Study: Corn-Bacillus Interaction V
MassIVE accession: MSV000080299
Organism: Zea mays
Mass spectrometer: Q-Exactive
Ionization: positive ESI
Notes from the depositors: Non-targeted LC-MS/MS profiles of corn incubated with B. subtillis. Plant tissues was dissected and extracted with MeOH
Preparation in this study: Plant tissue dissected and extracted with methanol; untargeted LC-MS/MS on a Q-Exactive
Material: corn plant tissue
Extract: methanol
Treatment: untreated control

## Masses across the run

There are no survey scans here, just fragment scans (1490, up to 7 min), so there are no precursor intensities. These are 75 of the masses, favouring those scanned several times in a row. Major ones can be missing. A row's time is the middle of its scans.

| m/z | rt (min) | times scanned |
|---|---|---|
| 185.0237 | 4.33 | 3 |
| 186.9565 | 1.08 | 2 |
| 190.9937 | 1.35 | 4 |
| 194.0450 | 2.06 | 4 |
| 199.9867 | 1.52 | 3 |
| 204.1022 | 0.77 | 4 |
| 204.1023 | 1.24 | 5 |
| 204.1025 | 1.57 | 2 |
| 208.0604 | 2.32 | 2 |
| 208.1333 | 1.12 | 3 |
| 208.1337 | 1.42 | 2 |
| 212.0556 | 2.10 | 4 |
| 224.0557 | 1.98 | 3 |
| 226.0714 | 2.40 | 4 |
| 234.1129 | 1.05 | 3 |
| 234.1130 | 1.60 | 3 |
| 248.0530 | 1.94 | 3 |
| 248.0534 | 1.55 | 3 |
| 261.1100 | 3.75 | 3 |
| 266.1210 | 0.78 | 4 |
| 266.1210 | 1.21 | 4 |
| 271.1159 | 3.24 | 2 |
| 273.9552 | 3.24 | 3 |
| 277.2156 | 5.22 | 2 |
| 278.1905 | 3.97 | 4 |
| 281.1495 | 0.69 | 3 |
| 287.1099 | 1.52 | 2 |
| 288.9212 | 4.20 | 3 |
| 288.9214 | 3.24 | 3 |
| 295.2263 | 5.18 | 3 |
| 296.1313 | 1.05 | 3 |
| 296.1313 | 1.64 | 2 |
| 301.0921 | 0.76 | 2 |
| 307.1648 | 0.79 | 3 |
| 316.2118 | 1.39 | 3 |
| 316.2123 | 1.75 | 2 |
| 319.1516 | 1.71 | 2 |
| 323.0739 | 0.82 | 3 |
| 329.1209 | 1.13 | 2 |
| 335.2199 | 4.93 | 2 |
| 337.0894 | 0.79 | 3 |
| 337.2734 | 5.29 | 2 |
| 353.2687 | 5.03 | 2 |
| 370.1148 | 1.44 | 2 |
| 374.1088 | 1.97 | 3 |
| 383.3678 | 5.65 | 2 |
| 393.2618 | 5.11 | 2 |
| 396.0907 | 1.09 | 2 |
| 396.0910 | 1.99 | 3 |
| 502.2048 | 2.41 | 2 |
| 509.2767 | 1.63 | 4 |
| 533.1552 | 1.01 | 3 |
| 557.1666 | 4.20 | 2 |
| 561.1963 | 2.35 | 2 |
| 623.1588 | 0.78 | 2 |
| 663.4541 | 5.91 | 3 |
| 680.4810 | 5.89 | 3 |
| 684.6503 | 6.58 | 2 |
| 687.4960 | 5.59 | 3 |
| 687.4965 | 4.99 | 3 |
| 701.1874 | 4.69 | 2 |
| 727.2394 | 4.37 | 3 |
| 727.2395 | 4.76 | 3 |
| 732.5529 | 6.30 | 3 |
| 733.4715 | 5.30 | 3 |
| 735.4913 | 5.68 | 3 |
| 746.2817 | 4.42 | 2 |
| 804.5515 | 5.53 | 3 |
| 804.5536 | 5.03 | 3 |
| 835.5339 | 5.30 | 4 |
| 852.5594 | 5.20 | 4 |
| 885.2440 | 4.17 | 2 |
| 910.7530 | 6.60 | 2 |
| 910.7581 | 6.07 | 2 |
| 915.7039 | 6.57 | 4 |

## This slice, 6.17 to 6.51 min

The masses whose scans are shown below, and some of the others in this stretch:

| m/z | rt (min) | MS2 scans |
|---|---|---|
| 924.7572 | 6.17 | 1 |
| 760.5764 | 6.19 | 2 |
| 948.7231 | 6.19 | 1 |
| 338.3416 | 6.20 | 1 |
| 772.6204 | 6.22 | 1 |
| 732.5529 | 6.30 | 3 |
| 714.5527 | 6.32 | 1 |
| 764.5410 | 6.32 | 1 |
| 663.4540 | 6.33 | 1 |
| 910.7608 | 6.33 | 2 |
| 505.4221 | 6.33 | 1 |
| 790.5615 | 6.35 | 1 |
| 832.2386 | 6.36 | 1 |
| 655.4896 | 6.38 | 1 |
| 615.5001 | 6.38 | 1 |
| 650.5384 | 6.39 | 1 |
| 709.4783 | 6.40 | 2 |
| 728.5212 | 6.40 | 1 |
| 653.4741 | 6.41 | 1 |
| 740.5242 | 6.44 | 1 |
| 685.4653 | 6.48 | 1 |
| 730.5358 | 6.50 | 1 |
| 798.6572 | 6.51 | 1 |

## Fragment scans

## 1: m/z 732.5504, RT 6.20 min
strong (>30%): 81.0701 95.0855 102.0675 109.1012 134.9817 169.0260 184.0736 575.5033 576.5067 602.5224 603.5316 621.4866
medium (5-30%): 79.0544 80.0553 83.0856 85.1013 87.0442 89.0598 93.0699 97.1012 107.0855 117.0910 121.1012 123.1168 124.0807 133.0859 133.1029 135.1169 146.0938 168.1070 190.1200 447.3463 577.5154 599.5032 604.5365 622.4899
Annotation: Likely formula C40H78NO8P ([M+H]+, ion C40H79NO8P+).
Assigned peaks: m/z 621.4866 C34H70O7P+ loss of C6H9NO; m/z 603.5316 C39H71O4+; m/z 599.5032 C39H67O4+; m/z 575.5033 C37H67O4+; m/z 184.0736 C5H15NO4P+; m/z 169.0260 C4H10O5P+; m/z 135.1169 C10H15+; m/z 123.1168 C9H15+; m/z 121.1012 C9H13+; m/z 117.0910 C6H13O2+; m/z 109.1012 C8H13+; m/z 107.0855 C8H11+; m/z 97.1012 C7H13+; m/z 95.0855 C7H11+; m/z 93.0699 C7H9+; m/z 87.0442 C4H7O2+; m/z 85.1013 C6H13+; m/z 83.0856 C6H11+; m/z 81.0701 C6H9+; m/z 79.0544 C6H7+
Ranked candidates for C40H75O8P [M+NH4]+: CCCCCC=CCC=CCCCCCCCC(=O)OC(COC(=O)CCCCCCCCCCCCCCC)COP(=O)(O)OCCC 10%; CCCCCC=CCC=CCCCCCCCCCC(=O)OC(COC(=O)CCCCCCCCCCCCCCC)COP(=O)(O)OC 4%; CCCCCCCCC=CCCCCCCCC(=O)OCC(COP(=O)(O)OC)OC(=O)CCCCCCCC=CCCCCCCCC 4%; none of these 82%

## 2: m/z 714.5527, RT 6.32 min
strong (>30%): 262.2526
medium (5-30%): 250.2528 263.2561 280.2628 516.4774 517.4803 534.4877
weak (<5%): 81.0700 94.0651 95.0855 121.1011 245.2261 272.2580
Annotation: Tentatively the lipid HexCer 34:2;O3 (C40H75NO9, [M+H]+).
Assigned peaks: m/z 534.4877 C34H64NO3+ loss of C6H12O6; m/z 516.4774 C34H62NO2+ loss of C6H14O7; m/z 280.2628 C18H34NO+; m/z 272.2580 C16H34NO2+; m/z 262.2526 C18H32N+; m/z 250.2528 C17H32N+; m/z 245.2261 C18H29+; m/z 121.1011 C9H13+; m/z 95.0855 C7H11+; m/z 94.0651 C6H8N+; m/z 81.0700 C6H9+

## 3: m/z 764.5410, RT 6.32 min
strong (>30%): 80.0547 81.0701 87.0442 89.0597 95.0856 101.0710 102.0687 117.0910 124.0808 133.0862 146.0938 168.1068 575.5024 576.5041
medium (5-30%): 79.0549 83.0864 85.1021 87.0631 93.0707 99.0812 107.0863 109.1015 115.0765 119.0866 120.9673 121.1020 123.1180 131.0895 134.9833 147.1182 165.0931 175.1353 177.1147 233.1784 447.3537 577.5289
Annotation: Best ion formula, uncertain: C40H79NO10P+.
Assigned peaks: m/z 577.5289 C34H74O4P+ loss of C6H5NO6; m/z 575.5024 C37H67O4+; m/z 233.1784 C15H23NO+•; m/z 175.1353 C12H17N+•; m/z 134.9833 C3H4O4P+; m/z 121.1020 C9H13+; m/z 117.0910 C6H13O2+; m/z 109.1015 C8H13+; m/z 107.0863 C8H11+; m/z 99.0812 C6H11O+; m/z 95.0856 C7H11+; m/z 93.0707 C7H9+; m/z 87.0442 C4H7O2+; m/z 85.1021 C6H13+; m/z 83.0864 C6H11+; m/z 81.0701 C6H9+; m/z 79.0549 C6H7+

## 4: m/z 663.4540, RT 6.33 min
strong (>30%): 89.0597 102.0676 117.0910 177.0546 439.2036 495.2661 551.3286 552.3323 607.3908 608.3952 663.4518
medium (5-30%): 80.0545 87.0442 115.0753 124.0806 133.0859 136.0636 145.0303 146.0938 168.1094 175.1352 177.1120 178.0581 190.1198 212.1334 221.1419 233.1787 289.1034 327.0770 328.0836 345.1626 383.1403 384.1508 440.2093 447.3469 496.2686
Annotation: Tentatively Tris(2,4-di-tert-butylphenyl)phosphate, CC(C)(C)c1ccc(OP(=O)(Oc2ccc(C(C)(C)C)cc2C(C)(C)C)Oc2ccc(C(C)(C)C)cc2C(C)(C)C)c(C(C)(C)C)c1 or a related isomer (C42H63O4P, [M+H]+).

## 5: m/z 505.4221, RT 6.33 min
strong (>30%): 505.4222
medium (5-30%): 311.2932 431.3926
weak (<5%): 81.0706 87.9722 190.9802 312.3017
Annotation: Likely formula C30H58O4 ([M+Na]+, ion C30H58NaO4+). This ion alone may not settle the call.
Assigned peaks: m/z 505.4222 precursor; m/z 311.2932 C20H39O2+ loss of C10H19NaO2; m/z 81.0706 C6H9+

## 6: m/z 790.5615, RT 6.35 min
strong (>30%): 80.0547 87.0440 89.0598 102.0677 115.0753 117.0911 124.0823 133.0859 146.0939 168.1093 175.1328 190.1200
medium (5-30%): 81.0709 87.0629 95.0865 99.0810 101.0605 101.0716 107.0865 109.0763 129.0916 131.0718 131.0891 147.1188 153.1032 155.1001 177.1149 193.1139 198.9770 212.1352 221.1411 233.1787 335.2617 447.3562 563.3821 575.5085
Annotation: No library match. Formula: undetermined. Small ions: 153.1032 C8H13N2O+, 129.0916 C7H13O2+, 109.0763 C6H9N2+, 107.0865 C8H11+, 101.0716 C4H9N2O+, 101.0605 C5H9O2+, 99.0810 C6H11O+, 95.0865 C7H11+, 89.0598 C4H9O2+, 87.0440 C4H7O2+. Possible markers: 89.0598 (polyethylene glycol unit).

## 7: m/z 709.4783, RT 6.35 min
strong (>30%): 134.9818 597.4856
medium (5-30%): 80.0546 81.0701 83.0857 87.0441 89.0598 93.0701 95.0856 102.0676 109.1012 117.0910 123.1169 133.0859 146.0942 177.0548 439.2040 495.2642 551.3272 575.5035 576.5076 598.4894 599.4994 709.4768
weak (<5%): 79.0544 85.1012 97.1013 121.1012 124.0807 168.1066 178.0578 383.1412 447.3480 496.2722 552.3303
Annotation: Likely formula C38H71O8P ([M+Na]+, ion C38H71NaO8P+). Likely class: Glycerophospholipids.
Assigned peaks: m/z 709.4768 precursor; m/z 599.4994 C37H68NaO4+ loss of CH3O4P; m/z 447.3480 C28H47O4+; m/z 177.0548 C10H9O3+; m/z 134.9818 CH5NaO4P+; m/z 123.1169 C9H15+; m/z 121.1012 C9H13+; m/z 117.0910 C6H13O2+; m/z 109.1012 C8H13+; m/z 97.1013 C7H13+; m/z 95.0856 C7H11+; m/z 93.0701 C7H9+; m/z 87.0441 C4H7O2+; m/z 85.1012 C6H13+; m/z 83.0857 C6H11+; m/z 81.0701 C6H9+; m/z 79.0544 C6H7+
Ranked candidates for C38H71O8P [M+Na]+: CCCCCC=CCC=CCCCCCCCC(=O)OC(COC(=O)CCCCCCCCCCCCCCC)COP(=O)(O)OC 21%; CCCC=CCC=CCCCCCCCC(=O)OC(COC(=O)CCCCCCCCCCCCCCCCC)COP(=O)(O)OC 4%; CCCCCC=CCC=CCCCCCCCCCC(=O)OC(COC(=O)CCCCCCCCCCCCC)COP(=O)(O)OC 3%; CCCCCCC=CCC=CCCCCCCCC(=O)OC(COC(=O)CCCCCCCCCCCCCC)COP(=O)(O)OC 3%; none of these 69%

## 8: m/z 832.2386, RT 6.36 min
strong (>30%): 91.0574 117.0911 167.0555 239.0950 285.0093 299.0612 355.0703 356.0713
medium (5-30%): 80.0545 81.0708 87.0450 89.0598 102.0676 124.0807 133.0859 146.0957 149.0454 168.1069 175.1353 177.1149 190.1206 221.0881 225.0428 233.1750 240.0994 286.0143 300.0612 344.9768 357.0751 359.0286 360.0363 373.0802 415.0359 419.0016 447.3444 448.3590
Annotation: Likely siloxane background ion.

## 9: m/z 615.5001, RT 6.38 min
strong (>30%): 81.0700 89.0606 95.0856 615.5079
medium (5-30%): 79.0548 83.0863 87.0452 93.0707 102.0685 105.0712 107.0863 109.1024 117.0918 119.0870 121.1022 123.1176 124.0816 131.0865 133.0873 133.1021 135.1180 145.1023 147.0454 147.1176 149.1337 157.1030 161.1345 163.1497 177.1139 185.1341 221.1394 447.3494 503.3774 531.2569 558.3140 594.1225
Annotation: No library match. Formula: undetermined. Small ions: 147.1176 C11H15+, 133.1021 C10H13+, 123.1176 C9H15+, 117.0918 C6H13O2+, 107.0863 C8H11+, 95.0856 C7H11+, 93.0707 C7H9+, 89.0606 C4H9O2+, 83.0863 C6H11+, 81.0700 C6H9+, 79.0548 C6H7+. Possible markers: 89.0606 (polyethylene glycol unit).

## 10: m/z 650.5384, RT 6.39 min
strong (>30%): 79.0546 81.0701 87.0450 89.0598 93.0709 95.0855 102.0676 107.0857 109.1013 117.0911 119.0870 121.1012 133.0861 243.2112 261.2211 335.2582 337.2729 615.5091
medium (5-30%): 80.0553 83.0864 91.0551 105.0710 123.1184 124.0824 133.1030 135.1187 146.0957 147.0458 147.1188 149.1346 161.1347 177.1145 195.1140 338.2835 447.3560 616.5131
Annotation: Best ion formula, uncertain: C39H72NO6+. A better scan would help confirm this.
Assigned peaks: m/z 338.2835 C24H36N+; m/z 337.2729 C21H37O3+; m/z 335.2582 C21H35O3+; m/z 261.2211 C18H29O+; m/z 243.2112 C18H27+; m/z 121.1012 C9H13+; m/z 117.0911 C6H13O2+; m/z 109.1013 C8H13+; m/z 107.0857 C8H11+; m/z 95.0855 C7H11+; m/z 93.0709 C7H9+; m/z 91.0551 C7H7+; m/z 87.0450 C4H7O2+; m/z 83.0864 C6H11+; m/z 81.0701 C6H9+; m/z 79.0546 C6H7+

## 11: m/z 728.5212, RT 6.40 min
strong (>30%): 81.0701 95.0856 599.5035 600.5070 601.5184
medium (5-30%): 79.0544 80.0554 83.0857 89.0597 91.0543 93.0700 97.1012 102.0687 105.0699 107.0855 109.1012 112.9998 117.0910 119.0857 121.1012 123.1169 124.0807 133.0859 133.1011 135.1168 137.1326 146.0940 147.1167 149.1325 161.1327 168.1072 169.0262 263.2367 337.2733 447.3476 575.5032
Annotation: Best ion formula, uncertain: C40H75NO8P+.
Assigned peaks: m/z 601.5184 C39H69O4+ loss of CH6NO4P; m/z 599.5035 C39H67O4+; m/z 575.5032 C37H67O4+ loss of C3H8NO4P; m/z 447.3476 C28H47O4+; m/z 337.2733 C21H37O3+; m/z 263.2367 C18H31O+; m/z 169.0262 C4H10O5P+; m/z 161.1327 C12H17+; m/z 149.1325 C11H17+; m/z 147.1167 C11H15+; m/z 137.1326 C10H17+; m/z 135.1168 C10H15+; m/z 133.1011 C10H13+; m/z 123.1169 C9H15+; m/z 121.1012 C9H13+; m/z 119.0857 C9H11+; m/z 117.0910 C6H13O2+; m/z 112.9998 CH6O4P+; m/z 109.1012 C8H13+; m/z 107.0855 C8H11+; m/z 105.0699 C8H9+; m/z 97.1012 C7H13+; m/z 95.0856 C7H11+; m/z 93.0700 C7H9+; m/z 91.0543 C7H7+; m/z 83.0857 C6H11+; m/z 81.0701 C6H9+; m/z 79.0544 C6H7+

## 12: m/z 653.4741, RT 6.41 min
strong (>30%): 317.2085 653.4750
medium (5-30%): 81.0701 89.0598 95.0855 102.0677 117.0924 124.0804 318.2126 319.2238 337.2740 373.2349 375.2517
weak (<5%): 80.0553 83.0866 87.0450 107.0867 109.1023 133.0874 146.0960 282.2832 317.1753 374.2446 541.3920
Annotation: Likely formula C39H66O6 ([M+Na]+, ion C39H66NaO6+).
Assigned peaks: m/z 653.4750 precursor; m/z 541.3920 C34H53O5+; m/z 373.2349 C21H34NaO4+; m/z 337.2740 C21H37O3+; m/z 319.2238 C18H32NaO3+; m/z 317.2085 C18H30NaO3+; m/z 317.1753 C19H25O4+; m/z 95.0855 C7H11+; m/z 87.0450 C4H7O2+; m/z 81.0701 C6H9+

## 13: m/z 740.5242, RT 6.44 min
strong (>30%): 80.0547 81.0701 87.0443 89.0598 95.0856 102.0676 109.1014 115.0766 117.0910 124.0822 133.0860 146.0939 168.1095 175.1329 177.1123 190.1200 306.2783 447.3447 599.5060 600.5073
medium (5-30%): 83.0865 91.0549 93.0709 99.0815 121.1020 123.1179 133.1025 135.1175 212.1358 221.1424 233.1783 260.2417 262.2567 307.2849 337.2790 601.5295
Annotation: Lipid: PE 36:4 (C41H74NO8P, [M+H]+). Sum composition; the individual chains are not resolved.
Assigned peaks: m/z 599.5060 C39H67O4+ loss of C2H8NO4P; m/z 447.3447 C28H47O4+; m/z 306.2783 C20H36NO+; m/z 233.1783 C15H23NO+•; m/z 175.1329 C9H19O3+; m/z 135.1175 C10H15+; m/z 121.1020 C9H13+; m/z 117.0910 C6H13O2+; m/z 109.1014 C8H13+; m/z 95.0856 C7H11+; m/z 93.0709 C7H9+; m/z 91.0549 C7H7+; m/z 87.0443 C4H7O2+; m/z 83.0865 C6H11+; m/z 81.0701 C6H9+

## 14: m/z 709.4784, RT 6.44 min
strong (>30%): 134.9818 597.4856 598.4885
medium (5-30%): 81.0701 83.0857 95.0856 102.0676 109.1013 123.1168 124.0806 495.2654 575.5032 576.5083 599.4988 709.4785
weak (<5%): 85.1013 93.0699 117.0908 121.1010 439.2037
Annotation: Likely formula C38H71O8P ([M+Na]+, ion C38H71NaO8P+). Likely class: Glycerophospholipids.
Assigned peaks: m/z 709.4785 precursor; m/z 599.4988 C37H68NaO4+ loss of CH3O4P; m/z 134.9818 CH5NaO4P+; m/z 123.1168 C9H15+; m/z 121.1010 C9H13+; m/z 117.0908 C6H13O2+; m/z 109.1013 C8H13+; m/z 95.0856 C7H11+; m/z 93.0699 C7H9+; m/z 85.1013 C6H13+; m/z 83.0857 C6H11+; m/z 81.0701 C6H9+

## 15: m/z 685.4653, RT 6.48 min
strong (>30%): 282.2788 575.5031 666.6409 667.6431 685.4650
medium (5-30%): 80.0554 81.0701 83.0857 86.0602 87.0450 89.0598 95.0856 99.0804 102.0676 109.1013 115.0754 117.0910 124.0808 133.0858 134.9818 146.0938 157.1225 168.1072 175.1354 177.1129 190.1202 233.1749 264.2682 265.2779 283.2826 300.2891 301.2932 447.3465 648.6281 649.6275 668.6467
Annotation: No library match. Formula: undetermined. Small ions: 157.1225 C9H17O2+, 109.1013 C8H13+, 95.0856 C7H11+, 89.0598 C4H9O2+, 87.0450 C4H7O2+, 86.0602 C4H8NO+, 83.0857 C6H11+, 81.0701 C6H9+. Possible markers: 89.0598 (polyethylene glycol unit).

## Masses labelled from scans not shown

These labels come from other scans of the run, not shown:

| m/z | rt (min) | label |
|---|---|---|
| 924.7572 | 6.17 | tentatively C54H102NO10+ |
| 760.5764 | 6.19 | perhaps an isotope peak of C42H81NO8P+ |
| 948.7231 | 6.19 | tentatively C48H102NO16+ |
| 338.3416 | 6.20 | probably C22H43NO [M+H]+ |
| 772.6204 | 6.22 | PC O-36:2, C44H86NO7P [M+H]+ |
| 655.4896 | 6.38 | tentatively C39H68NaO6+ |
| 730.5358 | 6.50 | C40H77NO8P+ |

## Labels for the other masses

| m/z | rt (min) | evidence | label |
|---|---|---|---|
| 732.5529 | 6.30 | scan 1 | probably C40H78NO8P [M+H]+ |
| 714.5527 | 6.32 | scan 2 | tentatively HexCer 34:2;O3, C40H75NO9 [M+H]+ |
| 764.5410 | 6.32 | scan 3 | tentatively C40H79NO10P+ |
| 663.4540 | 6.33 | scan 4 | tentatively Tris(2,4-di-tert-butylphenyl)phosphate or an isomer, C42H63O4P [M+H]+, usually a lab contaminant |
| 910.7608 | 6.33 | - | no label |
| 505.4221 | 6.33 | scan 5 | probably C30H58O4 [M+Na]+ |
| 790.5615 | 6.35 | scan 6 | no label |
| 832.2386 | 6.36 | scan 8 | probably a siloxane background ion |
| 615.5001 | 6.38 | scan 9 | no label |
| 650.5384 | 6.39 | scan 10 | tentatively C39H72NO6+ |
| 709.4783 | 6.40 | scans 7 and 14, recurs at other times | probably C38H71O8P [M+Na]+ (perhaps background, or a peak's tail) |
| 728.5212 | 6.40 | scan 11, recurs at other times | tentatively C40H75NO8P+ (perhaps background, or a peak's tail) |
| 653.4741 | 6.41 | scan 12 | probably C39H66O6 [M+Na]+ |
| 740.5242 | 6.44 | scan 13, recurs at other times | PE 36:4, C41H74NO8P [M+H]+ (perhaps background, or a peak's tail) |
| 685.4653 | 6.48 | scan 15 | no label |
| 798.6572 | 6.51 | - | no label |